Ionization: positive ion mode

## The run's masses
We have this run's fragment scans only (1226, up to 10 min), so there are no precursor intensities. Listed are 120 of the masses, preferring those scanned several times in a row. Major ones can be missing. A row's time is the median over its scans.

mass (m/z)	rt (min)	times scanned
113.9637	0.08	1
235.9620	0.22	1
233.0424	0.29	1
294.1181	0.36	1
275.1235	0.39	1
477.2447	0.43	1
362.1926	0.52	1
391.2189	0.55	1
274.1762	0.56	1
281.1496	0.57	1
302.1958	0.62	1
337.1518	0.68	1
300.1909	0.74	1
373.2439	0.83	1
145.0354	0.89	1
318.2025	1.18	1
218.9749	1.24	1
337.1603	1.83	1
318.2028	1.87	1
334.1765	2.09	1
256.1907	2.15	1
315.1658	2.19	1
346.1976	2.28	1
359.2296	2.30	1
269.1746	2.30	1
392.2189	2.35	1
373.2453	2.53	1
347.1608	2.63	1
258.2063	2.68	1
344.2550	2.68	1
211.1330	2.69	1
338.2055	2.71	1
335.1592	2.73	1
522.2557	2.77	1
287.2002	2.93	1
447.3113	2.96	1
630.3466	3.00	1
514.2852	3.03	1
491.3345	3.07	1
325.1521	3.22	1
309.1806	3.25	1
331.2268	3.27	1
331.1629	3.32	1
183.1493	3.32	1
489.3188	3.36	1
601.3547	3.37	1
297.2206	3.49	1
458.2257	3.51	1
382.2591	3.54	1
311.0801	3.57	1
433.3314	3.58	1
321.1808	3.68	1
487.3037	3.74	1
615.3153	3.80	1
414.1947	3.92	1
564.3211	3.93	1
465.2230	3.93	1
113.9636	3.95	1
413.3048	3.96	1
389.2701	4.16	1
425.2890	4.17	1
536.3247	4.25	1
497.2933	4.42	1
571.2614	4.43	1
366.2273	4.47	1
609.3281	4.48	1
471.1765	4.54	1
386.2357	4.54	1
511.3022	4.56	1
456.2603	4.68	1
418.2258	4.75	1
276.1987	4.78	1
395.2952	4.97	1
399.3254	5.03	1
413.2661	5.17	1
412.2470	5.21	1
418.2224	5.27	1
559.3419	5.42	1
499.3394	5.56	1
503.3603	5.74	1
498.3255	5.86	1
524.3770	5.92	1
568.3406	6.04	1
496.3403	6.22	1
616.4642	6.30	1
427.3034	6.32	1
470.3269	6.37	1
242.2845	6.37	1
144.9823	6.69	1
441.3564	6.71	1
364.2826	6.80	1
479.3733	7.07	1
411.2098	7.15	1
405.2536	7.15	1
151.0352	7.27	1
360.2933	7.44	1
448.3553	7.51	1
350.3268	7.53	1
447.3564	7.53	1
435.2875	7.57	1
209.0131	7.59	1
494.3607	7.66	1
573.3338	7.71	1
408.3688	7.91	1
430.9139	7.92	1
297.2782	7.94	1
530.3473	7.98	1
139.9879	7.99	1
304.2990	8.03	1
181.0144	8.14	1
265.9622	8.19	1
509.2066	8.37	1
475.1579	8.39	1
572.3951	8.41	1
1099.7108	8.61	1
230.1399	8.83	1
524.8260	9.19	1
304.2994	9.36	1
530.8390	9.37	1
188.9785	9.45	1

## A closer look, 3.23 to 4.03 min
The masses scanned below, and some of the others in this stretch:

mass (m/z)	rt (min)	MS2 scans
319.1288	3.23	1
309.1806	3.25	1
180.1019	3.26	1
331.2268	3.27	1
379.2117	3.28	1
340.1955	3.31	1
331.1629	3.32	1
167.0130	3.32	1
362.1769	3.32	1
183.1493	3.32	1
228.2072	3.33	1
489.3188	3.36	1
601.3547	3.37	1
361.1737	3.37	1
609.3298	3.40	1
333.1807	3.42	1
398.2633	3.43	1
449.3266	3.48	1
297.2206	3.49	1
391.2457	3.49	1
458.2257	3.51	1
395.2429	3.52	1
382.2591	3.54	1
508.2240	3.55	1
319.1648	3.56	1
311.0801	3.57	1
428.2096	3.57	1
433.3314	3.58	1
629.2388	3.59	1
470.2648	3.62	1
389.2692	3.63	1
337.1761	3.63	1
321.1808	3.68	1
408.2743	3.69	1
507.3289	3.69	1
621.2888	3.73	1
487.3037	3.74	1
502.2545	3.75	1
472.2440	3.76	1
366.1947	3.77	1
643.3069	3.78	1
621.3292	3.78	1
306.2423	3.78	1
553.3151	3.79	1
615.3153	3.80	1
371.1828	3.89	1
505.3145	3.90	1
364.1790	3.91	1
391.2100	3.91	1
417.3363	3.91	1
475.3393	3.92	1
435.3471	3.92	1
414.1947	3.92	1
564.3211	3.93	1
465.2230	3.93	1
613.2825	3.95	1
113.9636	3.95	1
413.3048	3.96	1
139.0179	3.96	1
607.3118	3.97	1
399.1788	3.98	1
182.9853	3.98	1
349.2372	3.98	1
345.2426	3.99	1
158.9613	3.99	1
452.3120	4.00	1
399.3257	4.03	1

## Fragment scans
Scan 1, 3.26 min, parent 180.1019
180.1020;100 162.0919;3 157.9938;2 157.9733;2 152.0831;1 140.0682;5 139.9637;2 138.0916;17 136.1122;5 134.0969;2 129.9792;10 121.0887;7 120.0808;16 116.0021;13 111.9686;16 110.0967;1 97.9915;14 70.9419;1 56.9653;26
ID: Composition C10H14NO2+; not identified further.

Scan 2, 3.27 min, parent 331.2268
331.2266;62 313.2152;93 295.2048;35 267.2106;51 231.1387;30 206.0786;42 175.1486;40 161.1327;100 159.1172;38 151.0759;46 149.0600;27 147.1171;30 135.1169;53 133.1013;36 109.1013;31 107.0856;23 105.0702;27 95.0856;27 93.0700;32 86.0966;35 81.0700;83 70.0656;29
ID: Neutral losses: H2O to 313.2152, 2 H2O to 295.2048, CH2O2 + H2O to 267.2106. Fragments with one fitting formula: 161.1327 C12H17+, 159.1172 C12H15+, 147.1171 C11H15+, 135.1169 C10H15+, 133.1013 C10H13+, 109.1013 C8H13+, 107.0856 C8H11+, 105.0702 C8H9+, 95.0856 C7H11+, 93.0700 C7H9+, 86.0966 C5H12N+, 81.0700 C6H9+, 70.0656 C4H8N+. No confident formula. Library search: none.

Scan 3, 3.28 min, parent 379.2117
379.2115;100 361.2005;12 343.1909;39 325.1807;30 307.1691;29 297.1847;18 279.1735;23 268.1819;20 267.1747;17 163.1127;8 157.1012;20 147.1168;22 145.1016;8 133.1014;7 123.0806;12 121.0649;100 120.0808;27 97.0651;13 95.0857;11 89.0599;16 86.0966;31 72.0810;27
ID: Neutral losses: H2O to 361.2005, 2 H2O to 343.1909, 3 H2O to 325.1807. Fragments with one fitting formula: 163.1127 C11H15O+, 157.1012 C12H13+, 147.1168 C11H15+, 145.1016 C11H13+, 133.1014 C10H13+, 123.0806 C8H11O+, 121.0649 C8H9O+, 120.0808 C8H10N+, 97.0651 C6H9O+, 95.0857 C7H11+, 89.0599 C4H9O2+, 86.0966 C5H12N+, 72.0810 C4H10N+. No confident formula. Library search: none.

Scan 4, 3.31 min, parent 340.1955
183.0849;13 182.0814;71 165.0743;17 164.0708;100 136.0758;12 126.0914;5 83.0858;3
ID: Fragments with one fitting formula: 136.0758 C8H10NO+. Formula candidates: C18H30NO3S+, score 0.17; C14H30NO8+, score 0.15. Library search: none.

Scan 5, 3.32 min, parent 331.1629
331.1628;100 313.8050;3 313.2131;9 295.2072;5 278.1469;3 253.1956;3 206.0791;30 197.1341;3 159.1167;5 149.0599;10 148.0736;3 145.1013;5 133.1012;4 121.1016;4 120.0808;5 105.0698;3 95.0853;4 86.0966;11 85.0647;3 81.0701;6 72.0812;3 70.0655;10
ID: Fragments with one fitting formula: 159.1167 C12H15+, 145.1013 C11H13+, 133.1012 C10H13+, 121.1016 C9H13+, 120.0808 C8H10N+, 105.0698 C8H9+, 95.0853 C7H11+, 86.0966 C5H12N+, 81.0701 C6H9+, 72.0812 C4H10N+, 70.0655 C4H8N+. No confident formula. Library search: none.

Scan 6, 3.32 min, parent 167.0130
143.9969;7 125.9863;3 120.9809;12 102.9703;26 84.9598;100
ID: Likely inorganic or metal-containing ion.

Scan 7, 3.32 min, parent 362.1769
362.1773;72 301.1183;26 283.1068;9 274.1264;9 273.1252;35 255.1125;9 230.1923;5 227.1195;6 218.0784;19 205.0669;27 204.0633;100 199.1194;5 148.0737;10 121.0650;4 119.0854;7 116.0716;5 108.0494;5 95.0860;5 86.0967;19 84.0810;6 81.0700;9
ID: Fragments with one fitting formula: 119.0854 C9H11+, 95.0860 C7H11+, 86.0967 C5H12N+, 84.0810 C5H10N+, 81.0700 C6H9+. No confident formula. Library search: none.

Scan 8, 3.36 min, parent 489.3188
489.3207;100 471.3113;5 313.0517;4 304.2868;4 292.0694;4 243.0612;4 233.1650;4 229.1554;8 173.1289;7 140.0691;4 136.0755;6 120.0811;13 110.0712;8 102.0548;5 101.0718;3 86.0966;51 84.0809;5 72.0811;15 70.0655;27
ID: Fragments with one fitting formula: 173.1289 C8H17N2O2+, 120.0811 C8H10N+, 110.0712 C5H8N3+, 102.0548 C4H8NO2+, 101.0718 C4H9N2O+, 86.0966 C5H12N+, 84.0809 C5H10N+, 72.0811 C4H10N+, 70.0655 C4H8N+. Formula candidates: C25H41N6O4+, score 0.10. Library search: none.

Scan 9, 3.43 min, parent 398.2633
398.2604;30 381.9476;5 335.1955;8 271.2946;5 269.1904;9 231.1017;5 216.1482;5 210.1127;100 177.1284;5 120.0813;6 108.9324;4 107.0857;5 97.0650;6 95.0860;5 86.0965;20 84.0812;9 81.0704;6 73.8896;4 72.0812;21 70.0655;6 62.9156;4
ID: Fragments with one fitting formula: 120.0813 C8H10N+, 97.0650 C6H9O+, 95.0860 C7H11+, 86.0965 C5H12N+, 84.0812 C5H10N+, 81.0704 C6H9+, 72.0812 C4H10N+, 70.0655 C4H8N+. No confident formula. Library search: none.

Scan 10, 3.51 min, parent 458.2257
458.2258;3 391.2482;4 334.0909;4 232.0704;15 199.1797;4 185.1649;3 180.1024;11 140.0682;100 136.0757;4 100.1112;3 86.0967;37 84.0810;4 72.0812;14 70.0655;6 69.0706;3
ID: Fragments with one fitting formula: 86.0967 C5H12N+, 72.0812 C4H10N+, 70.0655 C4H8N+. Formula candidates: C22H33N3NaO6+, score 0.08. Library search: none.

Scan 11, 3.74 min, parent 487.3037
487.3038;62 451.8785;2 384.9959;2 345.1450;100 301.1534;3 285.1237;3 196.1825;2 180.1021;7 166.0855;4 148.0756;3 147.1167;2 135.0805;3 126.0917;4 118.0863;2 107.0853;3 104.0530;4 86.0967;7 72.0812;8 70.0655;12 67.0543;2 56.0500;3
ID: Fragments with one fitting formula: 86.0967 C5H12N+, 72.0812 C4H10N+, 70.0655 C4H8N+. No confident formula. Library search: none.

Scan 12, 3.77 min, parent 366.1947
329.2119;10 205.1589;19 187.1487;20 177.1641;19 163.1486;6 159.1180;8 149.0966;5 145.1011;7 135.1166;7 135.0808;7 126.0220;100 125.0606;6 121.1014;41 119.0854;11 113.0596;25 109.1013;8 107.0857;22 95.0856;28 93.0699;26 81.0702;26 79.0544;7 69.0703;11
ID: Ion formula probably C16H32NO6S+.
Peaks: m/z 205.1589 C14H21O+ | m/z 187.1487 C14H19+ | m/z 177.1641 C13H21+ | m/z 163.1486 C12H19+ | m/z 159.1180 C12H15+ | m/z 149.0966 C10H13O+ | m/z 145.1011 C11H13+ | m/z 135.1166 C10H15+ | m/z 135.0808 C9H11O+ | m/z 126.0220 C2H8NO3S+ | m/z 125.0606 C7H9O2+ | m/z 121.1014 C9H13+ | m/z 119.0854 C9H11+ | m/z 113.0596 C6H9O2+ | m/z 109.1013 C8H13+ | m/z 107.0857 C8H11+ | m/z 95.0856 C7H11+ | m/z 93.0699 C7H9+ | m/z 81.0702 C6H9+ | m/z 79.0544 C6H7+ | m/z 69.0703 C5H9+

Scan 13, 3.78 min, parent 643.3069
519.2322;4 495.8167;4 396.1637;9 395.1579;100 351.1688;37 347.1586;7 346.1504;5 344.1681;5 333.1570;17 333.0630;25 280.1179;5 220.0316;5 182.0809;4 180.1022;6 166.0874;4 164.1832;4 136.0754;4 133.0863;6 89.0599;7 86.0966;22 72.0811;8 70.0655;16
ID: Ion formula probably C34H44N4NaO7+. This ion alone may not settle the call.
Peaks: m/z 351.1688 C19H24N2NaO3+ | m/z 347.1586 C16H24N2NaO5+ | m/z 344.1681 C14H27NNaO7+ | m/z 280.1179 C14H18NO5+ | m/z 182.0809 C9H12NO3+ | m/z 180.1022 C10H14NO2+ | m/z 166.0874 C9H12NO2+ | m/z 136.0754 C8H10NO+ | m/z 86.0966 C5H12N+ | m/z 72.0811 C4H10N+ | m/z 70.0655 C4H8N+

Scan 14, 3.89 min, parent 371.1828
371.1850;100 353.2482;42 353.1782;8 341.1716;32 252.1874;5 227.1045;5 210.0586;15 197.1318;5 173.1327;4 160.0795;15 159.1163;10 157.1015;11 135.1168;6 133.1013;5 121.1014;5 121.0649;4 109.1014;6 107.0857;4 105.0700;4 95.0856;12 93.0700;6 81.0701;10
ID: Likely formula C20H28O5 ([M+Na]+, ion C20H28NaO5+).
Peaks: m/z 371.1850 precursor | m/z 341.1716 C19H26NaO4+ (loss of CH2O) | m/z 252.1874 C19H24+• | m/z 227.1045 C13H16NaO2+ | m/z 197.1318 C15H17+ | m/z 173.1327 C13H17+ | m/z 159.1163 C12H15+ | m/z 157.1015 C12H13+ | m/z 135.1168 C10H15+ | m/z 133.1013 C10H13+ | m/z 121.1014 C9H13+ | m/z 121.0649 C8H9O+ | m/z 109.1014 C8H13+ | m/z 107.0857 C8H11+ | m/z 105.0700 C8H9+ | m/z 95.0856 C7H11+ | m/z 93.0700 C7H9+ | m/z 81.0701 C6H9+

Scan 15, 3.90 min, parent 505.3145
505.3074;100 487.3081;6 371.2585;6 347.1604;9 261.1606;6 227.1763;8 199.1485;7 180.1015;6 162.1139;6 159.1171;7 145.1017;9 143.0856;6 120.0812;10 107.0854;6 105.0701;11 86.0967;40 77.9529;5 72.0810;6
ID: Fragments with one fitting formula: 159.1171 C12H15+, 145.1017 C11H13+, 143.0856 C11H11+, 120.0812 C8H10N+, 107.0854 C8H11+, 105.0701 C8H9+, 86.0967 C5H12N+, 72.0810 C4H10N+. No confident formula. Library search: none.

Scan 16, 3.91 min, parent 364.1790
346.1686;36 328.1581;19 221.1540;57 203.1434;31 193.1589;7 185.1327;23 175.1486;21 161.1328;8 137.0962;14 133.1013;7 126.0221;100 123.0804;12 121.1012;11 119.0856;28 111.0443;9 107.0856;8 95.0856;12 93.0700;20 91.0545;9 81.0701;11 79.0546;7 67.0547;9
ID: A weak lead: FA 14:2;O2 amide of taurine, C16H29NO6S, [M+H]+.
Peaks: m/z 346.1686 C16H28NO5S+ (loss of H2O) | m/z 328.1581 C16H26NO4S+ (loss of 2 H2O) | m/z 221.1540 C14H21O2+ | m/z 203.1434 C14H19O+ | m/z 193.1589 C13H21O+ | m/z 185.1327 C14H17+ | m/z 175.1486 C13H19+ | m/z 161.1328 C12H17+ | m/z 137.0962 C9H13O+ | m/z 133.1013 C10H13+ | m/z 126.0221 C2H8NO3S+ | m/z 123.0804 C8H11O+ | m/z 121.1012 C9H13+ | m/z 119.0856 C9H11+ | m/z 111.0443 C6H7O2+ | m/z 107.0856 C8H11+ | m/z 95.0856 C7H11+ | m/z 93.0700 C7H9+ | m/z 91.0545 C7H7+ | m/z 81.0701 C6H9+ | m/z 79.0546 C6H7+ | m/z 67.0547 C5H7+

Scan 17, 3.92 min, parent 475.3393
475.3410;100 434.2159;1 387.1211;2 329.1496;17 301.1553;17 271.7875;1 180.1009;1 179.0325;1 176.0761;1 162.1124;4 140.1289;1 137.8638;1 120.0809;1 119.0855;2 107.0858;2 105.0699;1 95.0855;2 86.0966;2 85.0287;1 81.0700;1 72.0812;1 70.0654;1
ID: Fragments with one fitting formula: 120.0809 C8H10N+, 119.0855 C9H11+, 107.0858 C8H11+, 105.0699 C8H9+, 95.0855 C7H11+, 86.0966 C5H12N+, 85.0287 C4H5O2+, 81.0700 C6H9+, 72.0812 C4H10N+, 70.0654 C4H8N+. No confident formula. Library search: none.

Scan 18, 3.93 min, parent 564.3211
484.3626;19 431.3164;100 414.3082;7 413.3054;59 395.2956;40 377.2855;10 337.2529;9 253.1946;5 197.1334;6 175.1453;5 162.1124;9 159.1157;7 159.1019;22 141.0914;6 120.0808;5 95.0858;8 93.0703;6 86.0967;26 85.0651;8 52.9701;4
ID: Composition C27H50NO9S+; not identified further.

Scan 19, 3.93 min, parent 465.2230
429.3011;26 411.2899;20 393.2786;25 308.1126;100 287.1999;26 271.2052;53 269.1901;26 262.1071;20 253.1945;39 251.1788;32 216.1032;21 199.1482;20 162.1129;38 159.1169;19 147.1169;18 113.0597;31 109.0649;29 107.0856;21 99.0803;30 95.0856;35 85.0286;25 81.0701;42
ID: Fragments with one fitting formula: 162.1129 C7H16NO3+, 159.1169 C12H15+, 147.1169 C11H15+, 109.0649 C7H9O+, 107.0856 C8H11+, 95.0856 C7H11+, 85.0286 C4H5O2+, 81.0701 C6H9+. Formula candidates: C23H33N2O8+, score 0.17. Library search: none.

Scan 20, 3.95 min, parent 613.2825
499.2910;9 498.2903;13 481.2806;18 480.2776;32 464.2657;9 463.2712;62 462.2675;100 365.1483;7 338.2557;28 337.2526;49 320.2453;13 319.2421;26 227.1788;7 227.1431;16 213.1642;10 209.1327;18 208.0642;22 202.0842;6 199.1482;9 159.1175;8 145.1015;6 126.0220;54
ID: Tentatively 3-Sulfocholyltaurine, CC(CCC(=O)NCCS(=O)(=O)O)C1CCC2C3C(O)CC4CC(OS(=O)(=O)O)CCC4(C)C3CC(O)C12C or a related isomer (C26H45NO10S2, [M+NH4]+). Class: Steroids and steroid derivatives.
Peaks: m/z 499.2910 C26H43O9+ | m/z 498.2903 C23H48NO6S2+ | m/z 463.2712 C23H43O7S+ | m/z 338.2557 C16H36NO6+ | m/z 227.1788 C17H23+ | m/z 227.1431 C16H19O+ | m/z 213.1642 C16H21+ | m/z 208.0642 C7H14NO4S+ | m/z 199.1482 C15H19+ | m/z 159.1175 C12H15+ | m/z 145.1015 C11H13+ | m/z 126.0220 C2H8NO3S+
Structure candidates for C26H45NO10S2 [M+NH4]+, most likely first: 3-Sulfocholyltaurine, CC(CCC(=O)NCCS(=O)(=O)O)C1CCC2C3C(O)CC4CC(OS(=O)(=O)O)CCC4(C)C3CC(O)C12C 0.28 | CC(CCC(=O)NCCS(=O)(=O)O)C1CCC2C3C(OS(=O)(=O)O)CC4CC(O)CCC4(C)C3CC(O)C12C 0.14 | CC(CCC(=O)NCCS(=O)(=O)O)C1CCC2C3C(O)CC4CC(O)CCC4(C)C3CC(OS(=O)(=O)O)C12C (in silico) 0.03 | none of these 0.55

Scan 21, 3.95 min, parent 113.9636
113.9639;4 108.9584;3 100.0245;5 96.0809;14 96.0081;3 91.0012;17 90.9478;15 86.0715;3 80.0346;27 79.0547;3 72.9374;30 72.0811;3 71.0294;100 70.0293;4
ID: Likely iron adduct ion: FeC2H4NO+. A better scan would help confirm this.

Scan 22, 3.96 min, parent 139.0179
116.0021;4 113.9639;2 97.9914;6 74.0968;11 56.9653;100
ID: Likely inorganic or metal-containing ion.

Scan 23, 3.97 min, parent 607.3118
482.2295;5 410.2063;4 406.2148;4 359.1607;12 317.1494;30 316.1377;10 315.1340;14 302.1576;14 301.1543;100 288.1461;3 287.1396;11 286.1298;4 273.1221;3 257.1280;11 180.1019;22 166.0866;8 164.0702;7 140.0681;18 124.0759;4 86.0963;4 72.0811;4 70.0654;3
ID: Likely formula C33H42N4O7 ([M+H]+, ion C33H43N4O7+). Class: Tetrapyrroles and derivatives.
Peaks: m/z 482.2295 C26H32N3O6+ | m/z 359.1607 C19H23N2O5+ | m/z 317.1494 C17H21N2O4+ | m/z 316.1377 C12H20N4O6+• | m/z 315.1340 C17H19N2O4+ | m/z 301.1543 C17H21N2O3+ | m/z 287.1396 C16H19N2O3+ | m/z 286.1298 C13H20NO6+ | m/z 257.1280 C15H17N2O2+ | m/z 180.1019 C10H14NO2+ | m/z 166.0866 C9H12NO2+ | m/z 164.0702 C9H10NO2+ | m/z 124.0759 C7H10NO+ | m/z 86.0963 C5H12N+ | m/z 72.0811 C4H10N+

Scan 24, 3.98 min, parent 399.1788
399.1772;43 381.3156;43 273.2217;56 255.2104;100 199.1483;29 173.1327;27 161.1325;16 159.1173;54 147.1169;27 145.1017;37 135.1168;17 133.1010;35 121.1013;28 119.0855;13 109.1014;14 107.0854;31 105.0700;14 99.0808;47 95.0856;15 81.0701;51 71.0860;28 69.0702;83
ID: Ion formula probably C21H28NaO6+. A better scan would help confirm this.
Peaks: m/z 399.1772 precursor | m/z 199.1483 C15H19+ | m/z 173.1327 C13H17+ | m/z 161.1325 C12H17+ | m/z 159.1173 C12H15+ | m/z 147.1169 C11H15+ | m/z 145.1017 C11H13+ | m/z 135.1168 C10H15+ | m/z 133.1010 C10H13+ | m/z 121.1013 C9H13+ | m/z 119.0855 C9H11+ | m/z 109.1014 C8H13+ | m/z 107.0854 C8H11+ | m/z 105.0700 C8H9+ | m/z 99.0808 C6H11O+ | m/z 95.0856 C7H11+ | m/z 81.0701 C6H9+ | m/z 71.0860 C5H11+ | m/z 69.0702 C5H9+

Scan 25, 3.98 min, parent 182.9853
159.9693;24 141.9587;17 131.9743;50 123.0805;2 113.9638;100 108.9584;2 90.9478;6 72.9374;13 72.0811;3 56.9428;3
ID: Likely inorganic or metal-containing ion.

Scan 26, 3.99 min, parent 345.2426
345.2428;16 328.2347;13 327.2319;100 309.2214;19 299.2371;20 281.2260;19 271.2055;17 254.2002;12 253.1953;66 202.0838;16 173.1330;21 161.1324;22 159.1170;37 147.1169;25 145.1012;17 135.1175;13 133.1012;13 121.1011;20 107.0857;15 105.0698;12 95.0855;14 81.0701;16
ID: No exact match. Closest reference: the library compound, CC1(C(=O)O)CCCC2(C)C1CCC13CC(CCC21)C1(CO)OC31 ([M+H-H2O]+ 317.2111), shifted by +28.0313 (+C2H4). That gives C22H33O3+. Treat the relationship as a lead only.
Peaks: m/z 345.2428 precursor | m/z 327.2319 C22H31O2+ (loss of H2O) | m/z 309.2214 C22H29O+ (loss of 2 H2O) | m/z 299.2371 C21H31O+ (loss of CH2O2) | m/z 281.2260 C21H29+ (loss of CH2O2 + H2O) | m/z 271.2055 C19H27O+ (loss of C3H6O2) | m/z 253.1953 C19H25+ (loss of C3H8O3) | m/z 173.1330 C13H17+ | m/z 161.1324 C12H17+ | m/z 159.1170 C12H15+ | m/z 147.1169 C11H15+ | m/z 145.1012 C11H13+ | m/z 135.1175 C10H15+ | m/z 133.1012 C10H13+ | m/z 121.1011 C9H13+ | m/z 107.0857 C8H11+ | m/z 105.0698 C8H9+ | m/z 95.0855 C7H11+ | m/z 81.0701 C6H9+

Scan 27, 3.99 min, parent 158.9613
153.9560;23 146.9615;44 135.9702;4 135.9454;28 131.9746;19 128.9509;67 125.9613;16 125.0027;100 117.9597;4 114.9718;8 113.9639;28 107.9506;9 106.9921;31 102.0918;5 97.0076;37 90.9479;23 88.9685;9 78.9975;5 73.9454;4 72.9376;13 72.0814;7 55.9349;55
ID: Likely salt cluster ion.

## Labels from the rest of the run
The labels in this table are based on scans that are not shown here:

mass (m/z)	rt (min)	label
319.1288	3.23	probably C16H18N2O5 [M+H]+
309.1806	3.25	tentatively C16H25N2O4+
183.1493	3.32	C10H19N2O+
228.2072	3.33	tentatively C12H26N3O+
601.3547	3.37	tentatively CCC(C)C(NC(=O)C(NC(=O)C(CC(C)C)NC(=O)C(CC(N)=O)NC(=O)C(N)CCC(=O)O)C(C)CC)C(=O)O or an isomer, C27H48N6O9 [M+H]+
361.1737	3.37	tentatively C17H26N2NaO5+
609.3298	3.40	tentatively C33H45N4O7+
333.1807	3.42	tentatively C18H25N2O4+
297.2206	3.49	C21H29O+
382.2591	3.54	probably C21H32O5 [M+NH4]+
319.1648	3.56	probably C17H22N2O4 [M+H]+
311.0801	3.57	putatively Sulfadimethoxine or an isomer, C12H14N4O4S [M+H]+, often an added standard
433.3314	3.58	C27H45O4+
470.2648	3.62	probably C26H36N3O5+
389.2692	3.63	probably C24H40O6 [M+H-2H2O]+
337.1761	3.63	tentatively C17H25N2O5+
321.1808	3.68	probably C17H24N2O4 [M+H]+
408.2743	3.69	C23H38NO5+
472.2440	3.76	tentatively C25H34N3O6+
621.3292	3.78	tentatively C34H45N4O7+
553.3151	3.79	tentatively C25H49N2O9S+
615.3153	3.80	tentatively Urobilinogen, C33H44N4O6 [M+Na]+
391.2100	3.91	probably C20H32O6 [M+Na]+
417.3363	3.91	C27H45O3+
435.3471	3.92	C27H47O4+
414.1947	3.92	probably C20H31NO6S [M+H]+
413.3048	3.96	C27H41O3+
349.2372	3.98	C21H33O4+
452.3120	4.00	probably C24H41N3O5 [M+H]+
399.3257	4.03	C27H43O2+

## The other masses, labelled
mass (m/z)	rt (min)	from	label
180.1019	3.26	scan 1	probably C10H14NO2+
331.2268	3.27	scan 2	unknown
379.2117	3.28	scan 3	unknown
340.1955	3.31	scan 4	unknown
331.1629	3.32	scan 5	unknown
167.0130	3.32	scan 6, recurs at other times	probably an inorganic or metal-containing ion (perhaps background, or a peak's tail)
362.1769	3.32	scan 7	unknown
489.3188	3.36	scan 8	unknown
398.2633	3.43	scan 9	unknown
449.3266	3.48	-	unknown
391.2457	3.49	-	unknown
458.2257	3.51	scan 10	unknown
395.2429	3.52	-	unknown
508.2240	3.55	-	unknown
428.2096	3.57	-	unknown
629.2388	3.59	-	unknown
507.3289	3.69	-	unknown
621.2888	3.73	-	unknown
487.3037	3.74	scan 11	unknown
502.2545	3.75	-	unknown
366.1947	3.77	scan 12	tentatively C16H32NO6S+
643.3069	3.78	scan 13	tentatively C34H44N4NaO7+
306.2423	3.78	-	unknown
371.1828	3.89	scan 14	probably C20H28O5 [M+Na]+
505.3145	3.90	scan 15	unknown
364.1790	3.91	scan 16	tentatively FA 14:2;O2 amide of taurine, C16H29NO6S [M+H]+
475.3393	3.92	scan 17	unknown
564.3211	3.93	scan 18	probably C27H50NO9S+
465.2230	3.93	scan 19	unknown
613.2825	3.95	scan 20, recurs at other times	tentatively 3-Sulfocholyltaurine or an isomer, C26H45NO10S2 [M+NH4]+ (perhaps background, or a peak's tail)
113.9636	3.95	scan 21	probably an iron adduct ion
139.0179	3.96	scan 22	probably an inorganic or metal-containing ion
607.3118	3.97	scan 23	probably C33H42N4O7 [M+H]+
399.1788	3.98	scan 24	tentatively C21H28NaO6+
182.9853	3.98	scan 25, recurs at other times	probably an inorganic or metal-containing ion (perhaps background, or a peak's tail)
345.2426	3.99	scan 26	C22H33O3+
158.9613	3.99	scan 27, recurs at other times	probably a salt cluster ion (perhaps background, or a peak's tail)